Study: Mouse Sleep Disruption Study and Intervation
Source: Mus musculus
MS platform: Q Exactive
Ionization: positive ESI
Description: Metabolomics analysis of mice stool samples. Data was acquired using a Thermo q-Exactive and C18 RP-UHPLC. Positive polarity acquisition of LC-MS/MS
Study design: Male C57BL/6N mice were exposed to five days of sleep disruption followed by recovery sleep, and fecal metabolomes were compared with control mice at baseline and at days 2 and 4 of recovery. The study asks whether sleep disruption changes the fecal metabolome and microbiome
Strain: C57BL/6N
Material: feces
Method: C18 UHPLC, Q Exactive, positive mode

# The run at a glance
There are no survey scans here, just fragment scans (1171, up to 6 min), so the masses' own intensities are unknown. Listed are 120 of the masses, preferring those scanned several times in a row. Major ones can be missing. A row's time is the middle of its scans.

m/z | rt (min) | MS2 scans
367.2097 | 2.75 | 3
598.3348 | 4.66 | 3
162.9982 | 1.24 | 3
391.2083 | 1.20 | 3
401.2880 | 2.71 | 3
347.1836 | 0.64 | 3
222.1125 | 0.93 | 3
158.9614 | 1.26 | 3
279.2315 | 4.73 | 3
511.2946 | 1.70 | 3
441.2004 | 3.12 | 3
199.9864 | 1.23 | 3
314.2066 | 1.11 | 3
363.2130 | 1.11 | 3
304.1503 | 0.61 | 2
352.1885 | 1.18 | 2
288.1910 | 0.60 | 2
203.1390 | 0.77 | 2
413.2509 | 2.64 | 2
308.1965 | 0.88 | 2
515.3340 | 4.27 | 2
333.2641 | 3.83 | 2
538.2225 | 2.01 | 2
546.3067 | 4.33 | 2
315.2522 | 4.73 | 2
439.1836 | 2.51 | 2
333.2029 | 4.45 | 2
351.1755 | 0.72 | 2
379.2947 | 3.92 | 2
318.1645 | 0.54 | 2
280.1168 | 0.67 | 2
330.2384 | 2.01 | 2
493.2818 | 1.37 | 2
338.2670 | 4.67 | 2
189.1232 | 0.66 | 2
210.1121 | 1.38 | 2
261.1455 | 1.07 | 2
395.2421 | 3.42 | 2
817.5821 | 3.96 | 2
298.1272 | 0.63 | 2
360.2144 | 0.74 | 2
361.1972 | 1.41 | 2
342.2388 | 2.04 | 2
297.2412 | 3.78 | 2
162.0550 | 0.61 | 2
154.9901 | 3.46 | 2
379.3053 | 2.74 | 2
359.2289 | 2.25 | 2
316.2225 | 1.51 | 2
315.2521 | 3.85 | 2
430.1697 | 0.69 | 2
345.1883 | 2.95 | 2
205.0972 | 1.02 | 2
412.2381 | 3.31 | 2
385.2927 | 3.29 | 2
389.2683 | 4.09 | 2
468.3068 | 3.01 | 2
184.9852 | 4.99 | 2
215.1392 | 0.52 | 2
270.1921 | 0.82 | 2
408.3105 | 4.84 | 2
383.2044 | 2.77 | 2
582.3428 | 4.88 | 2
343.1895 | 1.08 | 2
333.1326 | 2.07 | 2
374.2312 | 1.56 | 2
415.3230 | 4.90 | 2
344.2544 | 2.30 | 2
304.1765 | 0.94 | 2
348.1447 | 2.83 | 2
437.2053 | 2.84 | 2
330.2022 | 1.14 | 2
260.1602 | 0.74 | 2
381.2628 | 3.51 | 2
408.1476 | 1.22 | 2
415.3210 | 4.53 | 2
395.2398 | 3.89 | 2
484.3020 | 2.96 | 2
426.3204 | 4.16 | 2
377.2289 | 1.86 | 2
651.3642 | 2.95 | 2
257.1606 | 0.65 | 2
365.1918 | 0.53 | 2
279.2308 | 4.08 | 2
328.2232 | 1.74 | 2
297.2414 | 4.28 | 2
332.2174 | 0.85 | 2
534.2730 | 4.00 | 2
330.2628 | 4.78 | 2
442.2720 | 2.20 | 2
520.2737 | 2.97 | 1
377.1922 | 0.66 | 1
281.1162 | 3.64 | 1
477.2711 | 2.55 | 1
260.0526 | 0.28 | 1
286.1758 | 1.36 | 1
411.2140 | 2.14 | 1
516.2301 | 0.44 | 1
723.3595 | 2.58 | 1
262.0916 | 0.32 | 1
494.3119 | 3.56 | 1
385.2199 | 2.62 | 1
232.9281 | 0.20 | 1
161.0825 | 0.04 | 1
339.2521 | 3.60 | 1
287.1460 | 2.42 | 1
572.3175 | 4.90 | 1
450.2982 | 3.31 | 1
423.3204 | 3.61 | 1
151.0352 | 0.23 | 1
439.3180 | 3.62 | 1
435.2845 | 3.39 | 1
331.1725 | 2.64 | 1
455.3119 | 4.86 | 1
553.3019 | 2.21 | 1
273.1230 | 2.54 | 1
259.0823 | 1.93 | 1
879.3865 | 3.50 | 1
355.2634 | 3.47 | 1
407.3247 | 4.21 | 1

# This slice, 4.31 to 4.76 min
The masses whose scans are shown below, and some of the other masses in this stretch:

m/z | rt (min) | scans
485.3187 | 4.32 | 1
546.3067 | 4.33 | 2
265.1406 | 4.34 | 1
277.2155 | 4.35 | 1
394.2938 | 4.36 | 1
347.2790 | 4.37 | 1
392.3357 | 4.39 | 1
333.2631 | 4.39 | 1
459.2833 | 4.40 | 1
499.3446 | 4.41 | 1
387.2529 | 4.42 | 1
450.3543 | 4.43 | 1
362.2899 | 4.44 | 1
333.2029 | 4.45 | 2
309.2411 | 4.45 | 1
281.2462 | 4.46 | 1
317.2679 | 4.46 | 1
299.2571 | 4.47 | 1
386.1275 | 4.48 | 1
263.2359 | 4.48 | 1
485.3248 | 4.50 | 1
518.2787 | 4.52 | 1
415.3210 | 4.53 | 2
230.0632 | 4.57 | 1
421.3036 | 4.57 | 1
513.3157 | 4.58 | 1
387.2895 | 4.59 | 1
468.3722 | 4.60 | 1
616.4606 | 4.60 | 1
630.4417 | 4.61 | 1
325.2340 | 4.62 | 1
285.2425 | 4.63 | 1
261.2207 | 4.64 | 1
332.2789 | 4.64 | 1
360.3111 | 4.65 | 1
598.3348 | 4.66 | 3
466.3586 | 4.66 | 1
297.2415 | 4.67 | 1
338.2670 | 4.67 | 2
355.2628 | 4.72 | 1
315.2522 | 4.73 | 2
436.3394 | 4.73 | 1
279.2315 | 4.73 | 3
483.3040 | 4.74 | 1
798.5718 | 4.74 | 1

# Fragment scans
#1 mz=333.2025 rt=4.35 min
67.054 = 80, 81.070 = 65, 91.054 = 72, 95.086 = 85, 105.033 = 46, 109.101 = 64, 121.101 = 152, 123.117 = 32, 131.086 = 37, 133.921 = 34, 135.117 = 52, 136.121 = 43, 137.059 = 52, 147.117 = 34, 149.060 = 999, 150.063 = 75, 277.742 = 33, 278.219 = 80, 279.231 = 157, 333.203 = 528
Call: Ion C18H30NaO4+, likely [M+Na]+ of C18H30O4; structure open.
Peak formulas, by exact mass:
  m/z 67.054 C5H7+
  m/z 81.070 C6H9+
  m/z 91.054 C7H7+
  m/z 95.086 C7H11+
  m/z 105.033 C7H5O+
  m/z 109.101 C8H13+
  m/z 121.101 C9H13+
  m/z 135.117 C10H15+ (loss of C8H15NaO4)
  m/z 137.059 C8H9O2+ (loss of C10H21NaO2)
  m/z 149.060 C9H9O2+
  m/z 333.203 C18H30NaO4+ precursor

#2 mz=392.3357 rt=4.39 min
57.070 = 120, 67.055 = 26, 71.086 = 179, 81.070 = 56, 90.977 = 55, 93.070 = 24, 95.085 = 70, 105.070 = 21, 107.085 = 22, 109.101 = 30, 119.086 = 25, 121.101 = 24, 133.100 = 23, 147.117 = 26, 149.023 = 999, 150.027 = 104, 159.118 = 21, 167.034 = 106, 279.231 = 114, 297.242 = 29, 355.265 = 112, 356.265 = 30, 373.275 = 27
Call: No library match. Formula: undetermined. Low-mass fragments fit 95.085 C7H11+, 81.070 C6H9+, 71.086 C5H11+, 57.070 C4H9+.

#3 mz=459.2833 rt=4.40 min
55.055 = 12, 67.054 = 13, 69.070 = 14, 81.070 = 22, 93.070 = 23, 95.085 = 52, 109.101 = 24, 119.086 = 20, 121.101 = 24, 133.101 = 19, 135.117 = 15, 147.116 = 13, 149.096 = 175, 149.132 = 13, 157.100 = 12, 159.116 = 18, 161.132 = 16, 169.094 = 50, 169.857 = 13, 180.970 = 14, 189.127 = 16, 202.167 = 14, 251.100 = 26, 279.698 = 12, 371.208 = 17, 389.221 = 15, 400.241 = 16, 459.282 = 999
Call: Best ion formula, uncertain: C21H39N4O7+. This spectrum alone may not be enough to confirm it.
Peak formulas, by exact mass:
  m/z 55.055 C4H7+
  m/z 67.054 C5H7+
  m/z 69.070 C5H9+
  m/z 81.070 C6H9+
  m/z 93.070 C7H9+
  m/z 95.085 C7H11+
  m/z 109.101 C8H13+
  m/z 119.086 C9H11+
  m/z 121.101 C9H13+
  m/z 133.101 C10H13+
  m/z 135.117 C10H15+
  m/z 147.116 C11H15+
  m/z 149.096 C10H13O+
  m/z 149.132 C11H17+
  m/z 157.100 C12H13+
  m/z 159.116 C12H15+
  m/z 161.132 C12H17+
  m/z 189.127 C13H17O+
  m/z 389.221 C20H29N4O4+
  m/z 400.241 C19H34N3O6+ (loss of C2H5NO)
  m/z 459.282 C21H39N4O7+ precursor

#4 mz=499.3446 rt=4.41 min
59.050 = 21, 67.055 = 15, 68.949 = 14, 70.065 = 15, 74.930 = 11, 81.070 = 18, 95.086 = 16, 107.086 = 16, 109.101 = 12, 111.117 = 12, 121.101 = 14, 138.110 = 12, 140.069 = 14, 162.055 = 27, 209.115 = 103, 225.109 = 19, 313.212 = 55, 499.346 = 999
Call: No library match. Formula: undetermined. Low-mass fragments fit 111.117 C8H15+, 109.101 C8H13+, 107.086 C8H11+, 95.086 C7H11+, 81.070 C6H9+, 70.065 C4H8N+, 67.055 C5H7+, 59.050 C3H7O+.

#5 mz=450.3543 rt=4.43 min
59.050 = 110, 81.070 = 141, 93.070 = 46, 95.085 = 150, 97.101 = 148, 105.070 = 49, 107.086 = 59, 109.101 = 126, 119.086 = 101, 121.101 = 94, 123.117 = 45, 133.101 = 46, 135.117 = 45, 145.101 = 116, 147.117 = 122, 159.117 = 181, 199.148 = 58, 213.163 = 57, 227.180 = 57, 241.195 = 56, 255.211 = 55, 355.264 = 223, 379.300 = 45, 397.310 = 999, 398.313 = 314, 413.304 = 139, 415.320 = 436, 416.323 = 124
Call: Ion C27H48NO4+, likely [M+NH4]+ of C27H44O4; structure open. Likely class: Steroids and steroid derivatives.
Peak formulas, by exact mass:
  m/z 59.050 C3H7O+
  m/z 81.070 C6H9+
  m/z 93.070 C7H9+
  m/z 95.085 C7H11+
  m/z 97.101 C7H13+
  m/z 105.070 C8H9+
  m/z 107.086 C8H11+
  m/z 109.101 C8H13+
  m/z 119.086 C9H11+
  m/z 121.101 C9H13+
  m/z 123.117 C9H15+
  m/z 133.101 C10H13+
  m/z 135.117 C10H15+
  m/z 145.101 C11H13+
  m/z 147.117 C11H15+
  m/z 159.117 C12H15+
  m/z 199.148 C15H19+
  m/z 213.163 C16H21+
  m/z 227.180 C17H23+
  m/z 241.195 C18H25+
  m/z 355.264 C24H35O2+
  m/z 379.300 C27H39O+
  m/z 397.310 C27H41O2+ (loss of 2 H2O + NH3)
  m/z 415.320 C27H43O3+ (loss of H2O + NH3)
Chance of each structure for C27H44O4 [M+NH4]+:
  3beta,7alpha-Dihydroxy-5-cholestenoate, CC(CCCC(C)C1CCC2C3C(O)C=C4CC(O)CCC4(C)C3CCC12C)C(=O)O, p=0.17
  CC(CCCC(C)C1CCC2C3=CCC4CC(O)CCC4(C)C3CC(O)C21C)C(=O)O (in silico), p=0.03
  other, p=0.80

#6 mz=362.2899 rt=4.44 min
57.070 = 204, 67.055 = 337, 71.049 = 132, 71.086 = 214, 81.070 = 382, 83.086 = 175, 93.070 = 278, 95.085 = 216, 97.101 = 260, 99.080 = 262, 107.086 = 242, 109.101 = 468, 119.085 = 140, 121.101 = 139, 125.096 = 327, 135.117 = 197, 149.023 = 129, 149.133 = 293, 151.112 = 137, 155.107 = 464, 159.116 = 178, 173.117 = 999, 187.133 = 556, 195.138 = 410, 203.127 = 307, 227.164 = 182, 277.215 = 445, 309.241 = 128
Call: Ion C19H40NO5+, likely [M+NH4]+ of C19H36O5; structure open. Likely class: Fatty Acyls.
Peak formulas, by exact mass:
  m/z 57.070 C4H9+
  m/z 67.055 C5H7+
  m/z 71.049 C4H7O+
  m/z 71.086 C5H11+
  m/z 81.070 C6H9+
  m/z 83.086 C6H11+
  m/z 93.070 C7H9+
  m/z 95.085 C7H11+
  m/z 97.101 C7H13+
  m/z 99.080 C6H11O+
  m/z 107.086 C8H11+
  m/z 109.101 C8H13+
  m/z 119.085 C9H11+
  m/z 121.101 C9H13+
  m/z 125.096 C8H13O+
  m/z 135.117 C10H15+
  m/z 149.133 C11H17+
  m/z 151.112 C10H15O+
  m/z 155.107 C9H15O2+
  m/z 159.116 C12H15+
  m/z 173.117 C9H17O3+ (loss of C10H23NO2)
  m/z 187.133 C10H19O3+ (loss of C9H21NO2)
  m/z 195.138 C12H19O2+
  m/z 203.127 C10H19O4+ (loss of C9H21NO)
  m/z 277.215 C18H29O2+
  m/z 309.241 C19H33O3+ (loss of 2 H2O + NH3)

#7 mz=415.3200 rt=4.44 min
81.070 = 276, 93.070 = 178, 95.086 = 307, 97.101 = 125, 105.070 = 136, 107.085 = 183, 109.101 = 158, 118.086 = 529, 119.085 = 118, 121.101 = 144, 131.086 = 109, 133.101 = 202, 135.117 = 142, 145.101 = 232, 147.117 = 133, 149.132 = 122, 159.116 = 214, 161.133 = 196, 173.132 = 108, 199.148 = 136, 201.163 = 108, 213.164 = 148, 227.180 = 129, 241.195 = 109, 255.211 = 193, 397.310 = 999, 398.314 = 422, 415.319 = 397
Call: [M+H-2H2O]+ of C27H46O5; probably trihydroxycholestanoic acid, CC(CCCC(C)C1CCC2C3C(O)CC4CC(O)CCC4(C)C3CC(O)C12C)C(=O)O or a near isomer. Likely class: Steroids and steroid derivatives.
Peak formulas, by exact mass:
  m/z 81.070 C6H9+
  m/z 93.070 C7H9+
  m/z 95.086 C7H11+
  m/z 97.101 C7H13+
  m/z 105.070 C8H9+
  m/z 107.085 C8H11+
  m/z 109.101 C8H13+
  m/z 119.085 C9H11+
  m/z 121.101 C9H13+
  m/z 131.086 C10H11+
  m/z 133.101 C10H13+
  m/z 135.117 C10H15+
  m/z 145.101 C11H13+
  m/z 147.117 C11H15+
  m/z 149.132 C11H17+
  m/z 159.116 C12H15+
  m/z 161.133 C12H17+
  m/z 173.132 C13H17+
  m/z 199.148 C15H19+
  m/z 201.163 C15H21+
  m/z 213.164 C16H21+
  m/z 227.180 C17H23+ (loss of C10H20O3)
  m/z 241.195 C18H25+ (loss of C9H18O3)
  m/z 255.211 C19H27+ (loss of C8H16O3)
  m/z 397.310 C27H41O2+ (loss of H2O)
  m/z 415.319 C27H43O3+ precursor
Chance of each structure for C27H46O5 [M+H-2H2O]+:
  trihydroxycholestanoic acid, CC(CCCC(C)C1CCC2C3C(O)CC4CC(O)CCC4(C)C3CC(O)C12C)C(=O)O, p=0.20
  CC(CCCC(C)C1CC(O)C2C3C(O)CC4CC(O)CCC4(C)C3CCC12C)C(=O)O, p=0.06
  CCC1C(O)C2C(CC(O)C3(C)C(C(C)CC(C)C(=O)O)CCC23)C2(C)CCC(O)CC12, p=0.04
  other, p=0.70

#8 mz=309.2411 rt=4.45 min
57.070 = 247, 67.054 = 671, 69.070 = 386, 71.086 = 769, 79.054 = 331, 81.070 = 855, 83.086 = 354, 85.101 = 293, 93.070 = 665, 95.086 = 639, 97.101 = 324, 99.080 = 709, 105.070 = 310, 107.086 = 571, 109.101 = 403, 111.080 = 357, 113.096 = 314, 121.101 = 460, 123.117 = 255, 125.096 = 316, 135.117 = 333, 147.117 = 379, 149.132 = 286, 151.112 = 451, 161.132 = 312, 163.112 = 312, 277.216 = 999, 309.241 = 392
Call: Comes out with scan 6, and the two masses fit one molecule, C19H36O5, as [M+NH4]+ there and [M+H-2H2O]+ here. Going by this scan only: Tentatively the lipid FA 18:3;O methyl ester (C19H32O3, [M+H]+).
Peak formulas, by exact mass:
  m/z 57.070 C4H9+
  m/z 67.054 C5H7+
  m/z 69.070 C5H9+
  m/z 71.086 C5H11+
  m/z 79.054 C6H7+
  m/z 81.070 C6H9+
  m/z 83.086 C6H11+
  m/z 85.101 C6H13+
  m/z 93.070 C7H9+
  m/z 95.086 C7H11+
  m/z 97.101 C7H13+
  m/z 99.080 C6H11O+
  m/z 105.070 C8H9+
  m/z 107.086 C8H11+
  m/z 109.101 C8H13+
  m/z 111.080 C7H11O+ (loss of C12H22O2)
  m/z 113.096 C7H13O+ (loss of C12H20O2)
  m/z 121.101 C9H13+ (loss of C10H20O3)
  m/z 123.117 C9H15+ (loss of C10H18O3)
  m/z 125.096 C8H13O+ (loss of C11H20O2)
  m/z 135.117 C10H15+ (loss of C9H18O3)
  m/z 147.117 C11H15+ (loss of C8H18O3)
  m/z 149.132 C11H17+ (loss of C8H16O3)
  m/z 151.112 C10H15O+ (loss of C9H18O2)
  m/z 161.132 C12H17+ (loss of C7H16O3)
  m/z 163.112 C11H15O+ (loss of C8H18O2)
  m/z 277.216 C18H29O2+ (loss of CH4O)
  m/z 309.241 C19H33O3+ precursor

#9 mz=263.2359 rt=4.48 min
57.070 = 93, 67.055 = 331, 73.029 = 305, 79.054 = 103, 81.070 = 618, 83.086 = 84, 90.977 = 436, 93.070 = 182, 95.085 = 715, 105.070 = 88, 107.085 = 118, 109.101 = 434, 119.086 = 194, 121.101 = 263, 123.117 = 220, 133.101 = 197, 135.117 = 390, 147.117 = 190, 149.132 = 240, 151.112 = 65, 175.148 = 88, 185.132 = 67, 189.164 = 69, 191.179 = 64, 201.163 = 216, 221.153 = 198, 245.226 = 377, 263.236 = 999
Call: The ion is C18H31O+. Likely class: Fatty Acyls.
Peak formulas, by exact mass:
  m/z 57.070 C4H9+
  m/z 67.055 C5H7+ (loss of C13H24O)
  m/z 79.054 C6H7+ (loss of C12H24O)
  m/z 81.070 C6H9+ (loss of C12H22O)
  m/z 83.086 C6H11+ (loss of C12H20O)
  m/z 93.070 C7H9+ (loss of C11H22O)
  m/z 95.085 C7H11+ (loss of C11H20O)
  m/z 105.070 C8H9+ (loss of C10H22O)
  m/z 107.085 C8H11+ (loss of C10H20O)
  m/z 109.101 C8H13+ (loss of C10H18O)
  m/z 119.086 C9H11+ (loss of C9H20O)
  m/z 121.101 C9H13+ (loss of C9H18O)
  m/z 123.117 C9H15+ (loss of C9H16O)
  m/z 133.101 C10H13+ (loss of C8H18O)
  m/z 135.117 C10H15+ (loss of C8H16O)
  m/z 147.117 C11H15+ (loss of C7H16O)
  m/z 149.132 C11H17+ (loss of C7H14O)
  m/z 151.112 C10H15O+ (loss of C8H16)
  m/z 175.148 C13H19+ (loss of C5H12O)
  m/z 189.164 C14H21+ (loss of C4H10O)
  m/z 191.179 C14H23+ (loss of C4H8O)
  m/z 201.163 C15H21+
  m/z 245.226 C18H29+ (loss of H2O)
  m/z 263.236 C18H31O+ precursor

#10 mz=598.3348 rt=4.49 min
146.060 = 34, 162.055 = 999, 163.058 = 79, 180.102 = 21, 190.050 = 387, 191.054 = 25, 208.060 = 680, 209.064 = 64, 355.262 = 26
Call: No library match. Tentative formulas, best first: C34H48NO8+, score 0.17.

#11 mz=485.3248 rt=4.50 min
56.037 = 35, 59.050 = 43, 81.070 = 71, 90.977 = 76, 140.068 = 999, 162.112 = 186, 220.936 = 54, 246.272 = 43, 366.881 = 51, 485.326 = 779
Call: The ion is C30H45O5+. This scan alone may not settle the call. Some main peaks are unassigned, so the spectrum may be mixed.

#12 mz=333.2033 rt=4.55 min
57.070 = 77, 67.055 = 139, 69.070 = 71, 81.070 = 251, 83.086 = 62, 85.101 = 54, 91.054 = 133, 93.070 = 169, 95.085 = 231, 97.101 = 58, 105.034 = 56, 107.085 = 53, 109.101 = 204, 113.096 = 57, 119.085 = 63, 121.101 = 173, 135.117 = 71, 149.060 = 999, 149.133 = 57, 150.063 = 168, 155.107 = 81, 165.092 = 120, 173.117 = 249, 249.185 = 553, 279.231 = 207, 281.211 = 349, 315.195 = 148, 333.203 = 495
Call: Ion C18H30NaO4+, likely [M+Na]+ of C18H30O4; structure open.
Peak formulas, by exact mass:
  m/z 57.070 C4H9+
  m/z 67.055 C5H7+
  m/z 69.070 C5H9+
  m/z 81.070 C6H9+
  m/z 83.086 C6H11+
  m/z 85.101 C6H13+
  m/z 91.054 C7H7+
  m/z 93.070 C7H9+
  m/z 95.085 C7H11+
  m/z 97.101 C7H13+
  m/z 105.034 C7H5O+
  m/z 107.085 C8H11+
  m/z 109.101 C8H13+
  m/z 113.096 C7H13O+
  m/z 119.085 C9H11+
  m/z 121.101 C9H13+
  m/z 135.117 C10H15+ (loss of C8H15NaO4)
  m/z 149.060 C9H9O2+
  m/z 149.133 C11H17+ (loss of C7H13NaO4)
  m/z 155.107 C9H15O2+ (loss of C9H15NaO2)
  m/z 165.092 C10H13O2+ (loss of C8H17NaO2)
  m/z 173.117 C9H17O3+ (loss of C9H13NaO)
  m/z 249.185 C16H25O2+ (loss of C2H5NaO2)
  m/z 315.195 C18H28NaO3+ (loss of H2O)
  m/z 333.203 C18H30NaO4+ precursor

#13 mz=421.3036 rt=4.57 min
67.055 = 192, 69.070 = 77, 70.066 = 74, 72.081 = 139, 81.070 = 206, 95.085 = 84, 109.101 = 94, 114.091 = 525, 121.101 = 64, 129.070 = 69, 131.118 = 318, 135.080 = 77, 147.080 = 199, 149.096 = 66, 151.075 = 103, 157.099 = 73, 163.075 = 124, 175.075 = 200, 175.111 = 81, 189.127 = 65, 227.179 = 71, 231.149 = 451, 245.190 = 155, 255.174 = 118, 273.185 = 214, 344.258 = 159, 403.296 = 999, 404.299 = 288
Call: Ion C24H41N2O4+, likely [M+H]+ of C24H40N2O4; structure open.
Peak formulas, by exact mass:
  m/z 67.055 C5H7+
  m/z 69.070 C5H9+
  m/z 70.066 C4H8N+
  m/z 72.081 C4H10N+
  m/z 81.070 C6H9+
  m/z 95.085 C7H11+
  m/z 109.101 C8H13+
  m/z 114.091 C6H12NO+
  m/z 121.101 C9H13+
  m/z 129.070 C10H9+
  m/z 131.118 C6H15N2O+
  m/z 135.080 C9H11O+
  m/z 147.080 C10H11O+
  m/z 149.096 C10H13O+
  m/z 151.075 C9H11O2+
  m/z 163.075 C10H11O2+
  m/z 175.075 C11H11O2+
  m/z 175.111 C12H15O+
  m/z 189.127 C13H17O+
  m/z 227.179 C17H23+ (loss of C7H18N2O4)
  m/z 231.149 C14H19N2O+ (loss of C10H22O3)
  m/z 245.190 C17H25O+ (loss of C7H16N2O3)
  m/z 273.185 C18H25O2+ (loss of C6H16N2O2)
  m/z 344.258 C22H34NO2+ (loss of C2H7NO2)
  m/z 403.296 C24H39N2O3+ (loss of H2O)

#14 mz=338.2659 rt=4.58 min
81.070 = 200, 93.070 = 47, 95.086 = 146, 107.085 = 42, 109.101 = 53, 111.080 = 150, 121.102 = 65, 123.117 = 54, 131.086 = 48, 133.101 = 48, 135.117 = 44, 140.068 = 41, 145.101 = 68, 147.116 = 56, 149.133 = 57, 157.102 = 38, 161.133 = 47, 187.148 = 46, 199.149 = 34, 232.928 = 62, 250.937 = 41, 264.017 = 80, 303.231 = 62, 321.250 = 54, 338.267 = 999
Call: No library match. Tentative formulas, best first: C20H36NO3+, score 0.20. Mass differences fit H2O + NH3 to 303.231. Low-mass fragments fit 161.133 C12H17+, 135.117 C10H15+, 133.101 C10H13+, 131.086 C10H11+, 123.117 C9H15+, 121.102 C9H13+, 109.101 C8H13+, 107.085 C8H11+, 95.086 C7H11+, 93.070 C7H9+, 81.070 C6H9+.

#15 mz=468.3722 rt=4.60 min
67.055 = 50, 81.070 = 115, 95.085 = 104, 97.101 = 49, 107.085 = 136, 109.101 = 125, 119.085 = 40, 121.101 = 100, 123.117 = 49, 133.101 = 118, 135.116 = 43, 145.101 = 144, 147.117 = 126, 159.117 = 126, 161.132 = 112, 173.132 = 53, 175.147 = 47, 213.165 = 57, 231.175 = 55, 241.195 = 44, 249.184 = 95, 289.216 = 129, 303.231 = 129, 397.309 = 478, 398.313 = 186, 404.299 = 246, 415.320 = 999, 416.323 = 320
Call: Elutes with scan 7, and together they fit one molecule, C27H46O5, as [M+H-2H2O]+ there and [M+NH4]+ here. From this scan alone: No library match. Formula: undetermined. Low-mass fragments fit 173.132 C13H17+, 161.132 C12H17+, 159.117 C12H15+, 147.117 C11H15+, 145.101 C11H13+, 133.101 C10H13+, 121.101 C9H13+, 109.101 C8H13+, 107.085 C8H11+, 95.085 C7H11+, 81.070 C6H9+.

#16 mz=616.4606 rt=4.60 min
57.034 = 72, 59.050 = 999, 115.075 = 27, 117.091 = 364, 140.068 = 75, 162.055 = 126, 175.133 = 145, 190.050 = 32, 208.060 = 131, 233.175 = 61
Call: [M+NH4]+ of C30H62O11, probably PPG (10), CC(O)COC(C)COC(C)COC(C)COC(C)COC(C)COC(C)COC(C)COC(C)COC(C)CO. Likely class: Organooxygen compounds.
Peak formulas, by exact mass:
  m/z 57.034 C3H5O+
  m/z 59.050 C3H7O+
  m/z 117.091 C6H13O2+
  m/z 162.055 C9H8NO2+
  m/z 175.133 C9H19O3+
  m/z 208.060 C10H10NO4+
  m/z 233.175 C12H25O4+
Chance of each structure for C30H62O11 [M+NH4]+:
  PPG (10), CC(O)COC(C)COC(C)COC(C)COC(C)COC(C)COC(C)COC(C)COC(C)COC(C)CO, p=0.88
  CC(O)COC(C)COC(C)COC(C)COC(C)COCC(C)OCC(C)OCC(C)OCC(C)OCC(C)O, p=0.04
  other, p=0.08

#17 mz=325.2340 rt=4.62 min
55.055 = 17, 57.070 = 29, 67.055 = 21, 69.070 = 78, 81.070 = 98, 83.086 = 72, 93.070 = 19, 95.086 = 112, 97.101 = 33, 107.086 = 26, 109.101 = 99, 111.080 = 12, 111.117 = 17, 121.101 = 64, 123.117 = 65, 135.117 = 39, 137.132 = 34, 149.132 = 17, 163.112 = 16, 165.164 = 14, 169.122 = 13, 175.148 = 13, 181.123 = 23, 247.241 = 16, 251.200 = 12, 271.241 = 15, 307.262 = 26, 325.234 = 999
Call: Best ion formula, uncertain: C17H34NaO4+.
Peak formulas, by exact mass:
  m/z 55.055 C4H7+
  m/z 57.070 C4H9+
  m/z 67.055 C5H7+
  m/z 69.070 C5H9+
  m/z 81.070 C6H9+
  m/z 83.086 C6H11+
  m/z 93.070 C7H9+
  m/z 95.086 C7H11+
  m/z 97.101 C7H13+
  m/z 107.086 C8H11+
  m/z 109.101 C8H13+
  m/z 111.080 C7H11O+
  m/z 111.117 C8H15+
  m/z 121.101 C9H13+
  m/z 123.117 C9H15+
  m/z 135.117 C10H15+
  m/z 137.132 C10H17+
  m/z 149.132 C11H17+
  m/z 163.112 C11H15O+
  m/z 165.164 C12H21+
  m/z 169.122 C10H17O2+
  m/z 175.148 C13H19+
  m/z 325.234 C17H34NaO4+ precursor

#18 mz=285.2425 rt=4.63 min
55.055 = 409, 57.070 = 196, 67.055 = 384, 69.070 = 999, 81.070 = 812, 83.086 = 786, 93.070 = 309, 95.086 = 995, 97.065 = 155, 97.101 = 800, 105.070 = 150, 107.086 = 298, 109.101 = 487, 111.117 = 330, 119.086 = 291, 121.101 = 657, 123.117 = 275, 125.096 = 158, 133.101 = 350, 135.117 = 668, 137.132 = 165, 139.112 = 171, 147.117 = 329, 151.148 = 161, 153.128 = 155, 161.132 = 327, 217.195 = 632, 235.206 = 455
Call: The ion is C17H33O3+. Likely class: Fatty Acyls.
Peak formulas, by exact mass:
  m/z 55.055 C4H7+
  m/z 57.070 C4H9+
  m/z 67.055 C5H7+
  m/z 69.070 C5H9+
  m/z 81.070 C6H9+
  m/z 83.086 C6H11+
  m/z 93.070 C7H9+
  m/z 95.086 C7H11+ (loss of C10H22O3)
  m/z 97.065 C6H9O+ (loss of C11H24O2)
  m/z 97.101 C7H13+ (loss of C10H20O3)
  m/z 105.070 C8H9+
  m/z 107.086 C8H11+
  m/z 109.101 C8H13+ (loss of C9H20O3)
  m/z 111.117 C8H15+ (loss of C9H18O3)
  m/z 119.086 C9H11+
  m/z 121.101 C9H13+
  m/z 123.117 C9H15+ (loss of C8H18O3)
  m/z 125.096 C8H13O+ (loss of C9H20O2)
  m/z 133.101 C10H13+
  m/z 135.117 C10H15+
  m/z 137.132 C10H17+ (loss of C7H16O3)
  m/z 139.112 C9H15O+ (loss of C8H18O2)
  m/z 147.117 C11H15+
  m/z 151.148 C11H19+ (loss of C6H14O3)
  m/z 153.128 C10H17O+ (loss of C7H16O2)
  m/z 217.195 C16H25+
  m/z 235.206 C16H27O+

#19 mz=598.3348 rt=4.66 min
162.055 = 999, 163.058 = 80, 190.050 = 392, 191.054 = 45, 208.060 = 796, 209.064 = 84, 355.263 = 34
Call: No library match. Tentative formulas, best first: C34H48NO8+, score 0.18.

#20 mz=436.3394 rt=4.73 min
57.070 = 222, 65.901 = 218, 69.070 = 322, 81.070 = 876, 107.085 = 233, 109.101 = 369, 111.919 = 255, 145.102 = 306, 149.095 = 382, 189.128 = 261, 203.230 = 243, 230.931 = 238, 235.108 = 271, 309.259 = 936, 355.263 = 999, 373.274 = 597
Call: Ion C26H46NO4+, likely [M+NH4]+ of C26H42O4; structure open. This scan alone may not settle the call.
Peak formulas, by exact mass:
  m/z 57.070 C4H9+
  m/z 69.070 C5H9+
  m/z 81.070 C6H9+
  m/z 107.085 C8H11+
  m/z 109.101 C8H13+
  m/z 145.102 C11H13+
  m/z 149.095 C10H13O+
  m/z 189.128 C13H17O+
  m/z 309.259 C23H33+
  m/z 355.263 C24H35O2+
  m/z 373.274 C24H37O3+
Chance of each structure for C26H42O4 [M+NH4]+:
  CCOC(=O)CCC(C)C1CCC2C3CCC4CC(O)CCC4(C)C3CC(=O)C12C (in silico), p=0.09
  Maxacalcitol, C=C1C(=CC=C2CCCC3(C)C2CCC3C(C)OCCC(C)(C)O)CC(O)CC1O, p=0.04
  CCC1C(=O)C2C3CCC(C(C)CCC(=O)O)C3(C)CCC2C2(C)CCC(O)CC12, p=0.03
  COC(=O)CCC(C)C1CCC2C3CCC4CC(OC)CCC4(C)C3CC(=O)C12C, p=0.03
  other, p=0.81

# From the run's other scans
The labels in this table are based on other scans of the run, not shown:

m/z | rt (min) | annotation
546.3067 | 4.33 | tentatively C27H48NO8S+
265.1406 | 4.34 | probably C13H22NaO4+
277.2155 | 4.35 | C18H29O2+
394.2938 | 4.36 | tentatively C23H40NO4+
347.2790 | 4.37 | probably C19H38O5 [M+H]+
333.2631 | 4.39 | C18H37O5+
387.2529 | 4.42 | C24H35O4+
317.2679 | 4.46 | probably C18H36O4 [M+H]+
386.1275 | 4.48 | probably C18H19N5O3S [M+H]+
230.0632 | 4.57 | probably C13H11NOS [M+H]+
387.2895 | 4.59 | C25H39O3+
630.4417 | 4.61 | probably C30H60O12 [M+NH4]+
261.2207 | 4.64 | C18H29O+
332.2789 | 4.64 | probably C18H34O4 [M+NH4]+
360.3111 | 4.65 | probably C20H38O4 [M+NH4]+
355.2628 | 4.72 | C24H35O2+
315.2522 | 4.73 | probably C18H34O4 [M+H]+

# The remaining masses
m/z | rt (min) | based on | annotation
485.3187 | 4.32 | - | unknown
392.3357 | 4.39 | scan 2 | unknown
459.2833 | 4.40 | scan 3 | tentatively C21H39N4O7+
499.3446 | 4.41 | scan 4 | unknown
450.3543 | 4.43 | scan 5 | probably C27H44O4 [M+NH4]+
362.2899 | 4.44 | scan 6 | probably C19H36O5 [M+NH4]+
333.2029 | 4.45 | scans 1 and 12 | probably C18H30O4 [M+Na]+
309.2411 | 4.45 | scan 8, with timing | tentatively FA 18:3;O methyl ester, C19H32O3 [M+H]+, though it may just be [M+H-2H2O]+ of the molecule that gives 362.2899 (C19H36O5)
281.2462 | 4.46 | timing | probably [M+H-2H2O]+ of the molecule that gives 317.2679 (C18H36O4)
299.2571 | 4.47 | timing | probably [M+H-H2O]+ of the molecule that gives 317.2679 (C18H36O4)
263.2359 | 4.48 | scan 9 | C18H31O+
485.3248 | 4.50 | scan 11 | probably C30H45O5+ (the spectrum may be mixed)
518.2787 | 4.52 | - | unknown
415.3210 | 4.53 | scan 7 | likely trihydroxycholestanoic acid or an isomer, C27H46O5 [M+H-2H2O]+
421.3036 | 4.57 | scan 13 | probably C24H40N2O4 [M+H]+
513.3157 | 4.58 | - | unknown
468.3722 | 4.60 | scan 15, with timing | probably [M+NH4]+ of the molecule that gives 415.3210 (likely trihydroxycholestanoic acid or an isomer)
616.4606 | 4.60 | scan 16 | likely PPG (10), C30H62O11 [M+NH4]+, usually a lab contaminant
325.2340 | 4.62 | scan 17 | tentatively C17H34NaO4+
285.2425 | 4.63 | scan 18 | C17H33O3+
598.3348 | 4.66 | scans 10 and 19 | unknown
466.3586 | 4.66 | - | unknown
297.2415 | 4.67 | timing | probably [M+H-H2O]+ of the molecule that gives 315.2522 (C18H34O4)
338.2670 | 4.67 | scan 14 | unknown
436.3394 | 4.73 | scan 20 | probably C26H42O4 [M+NH4]+
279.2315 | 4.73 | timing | probably [M+H-2H2O]+ of the molecule that gives 315.2522 (C18H34O4)
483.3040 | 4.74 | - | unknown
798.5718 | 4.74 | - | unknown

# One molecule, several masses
- At 4.46 min, 3 masses probably come from one molecule, C18H36O4: 317.2679 [M+H]+, 299.2571 [M+H-H2O]+ and 281.2462 [M+H-2H2O]+.
- At 4.53 min, 2 masses probably come from one molecule, likely trihydroxycholestanoic acid or an isomer (C27H46O5): 415.3210 [M+H-2H2O]+ and 468.3722 [M+NH4]+.
- At 4.73 min, 3 masses probably come from one molecule, C18H34O4: 315.2522 [M+H]+, 297.2415 [M+H-H2O]+ and 279.2315 [M+H-2H2O]+.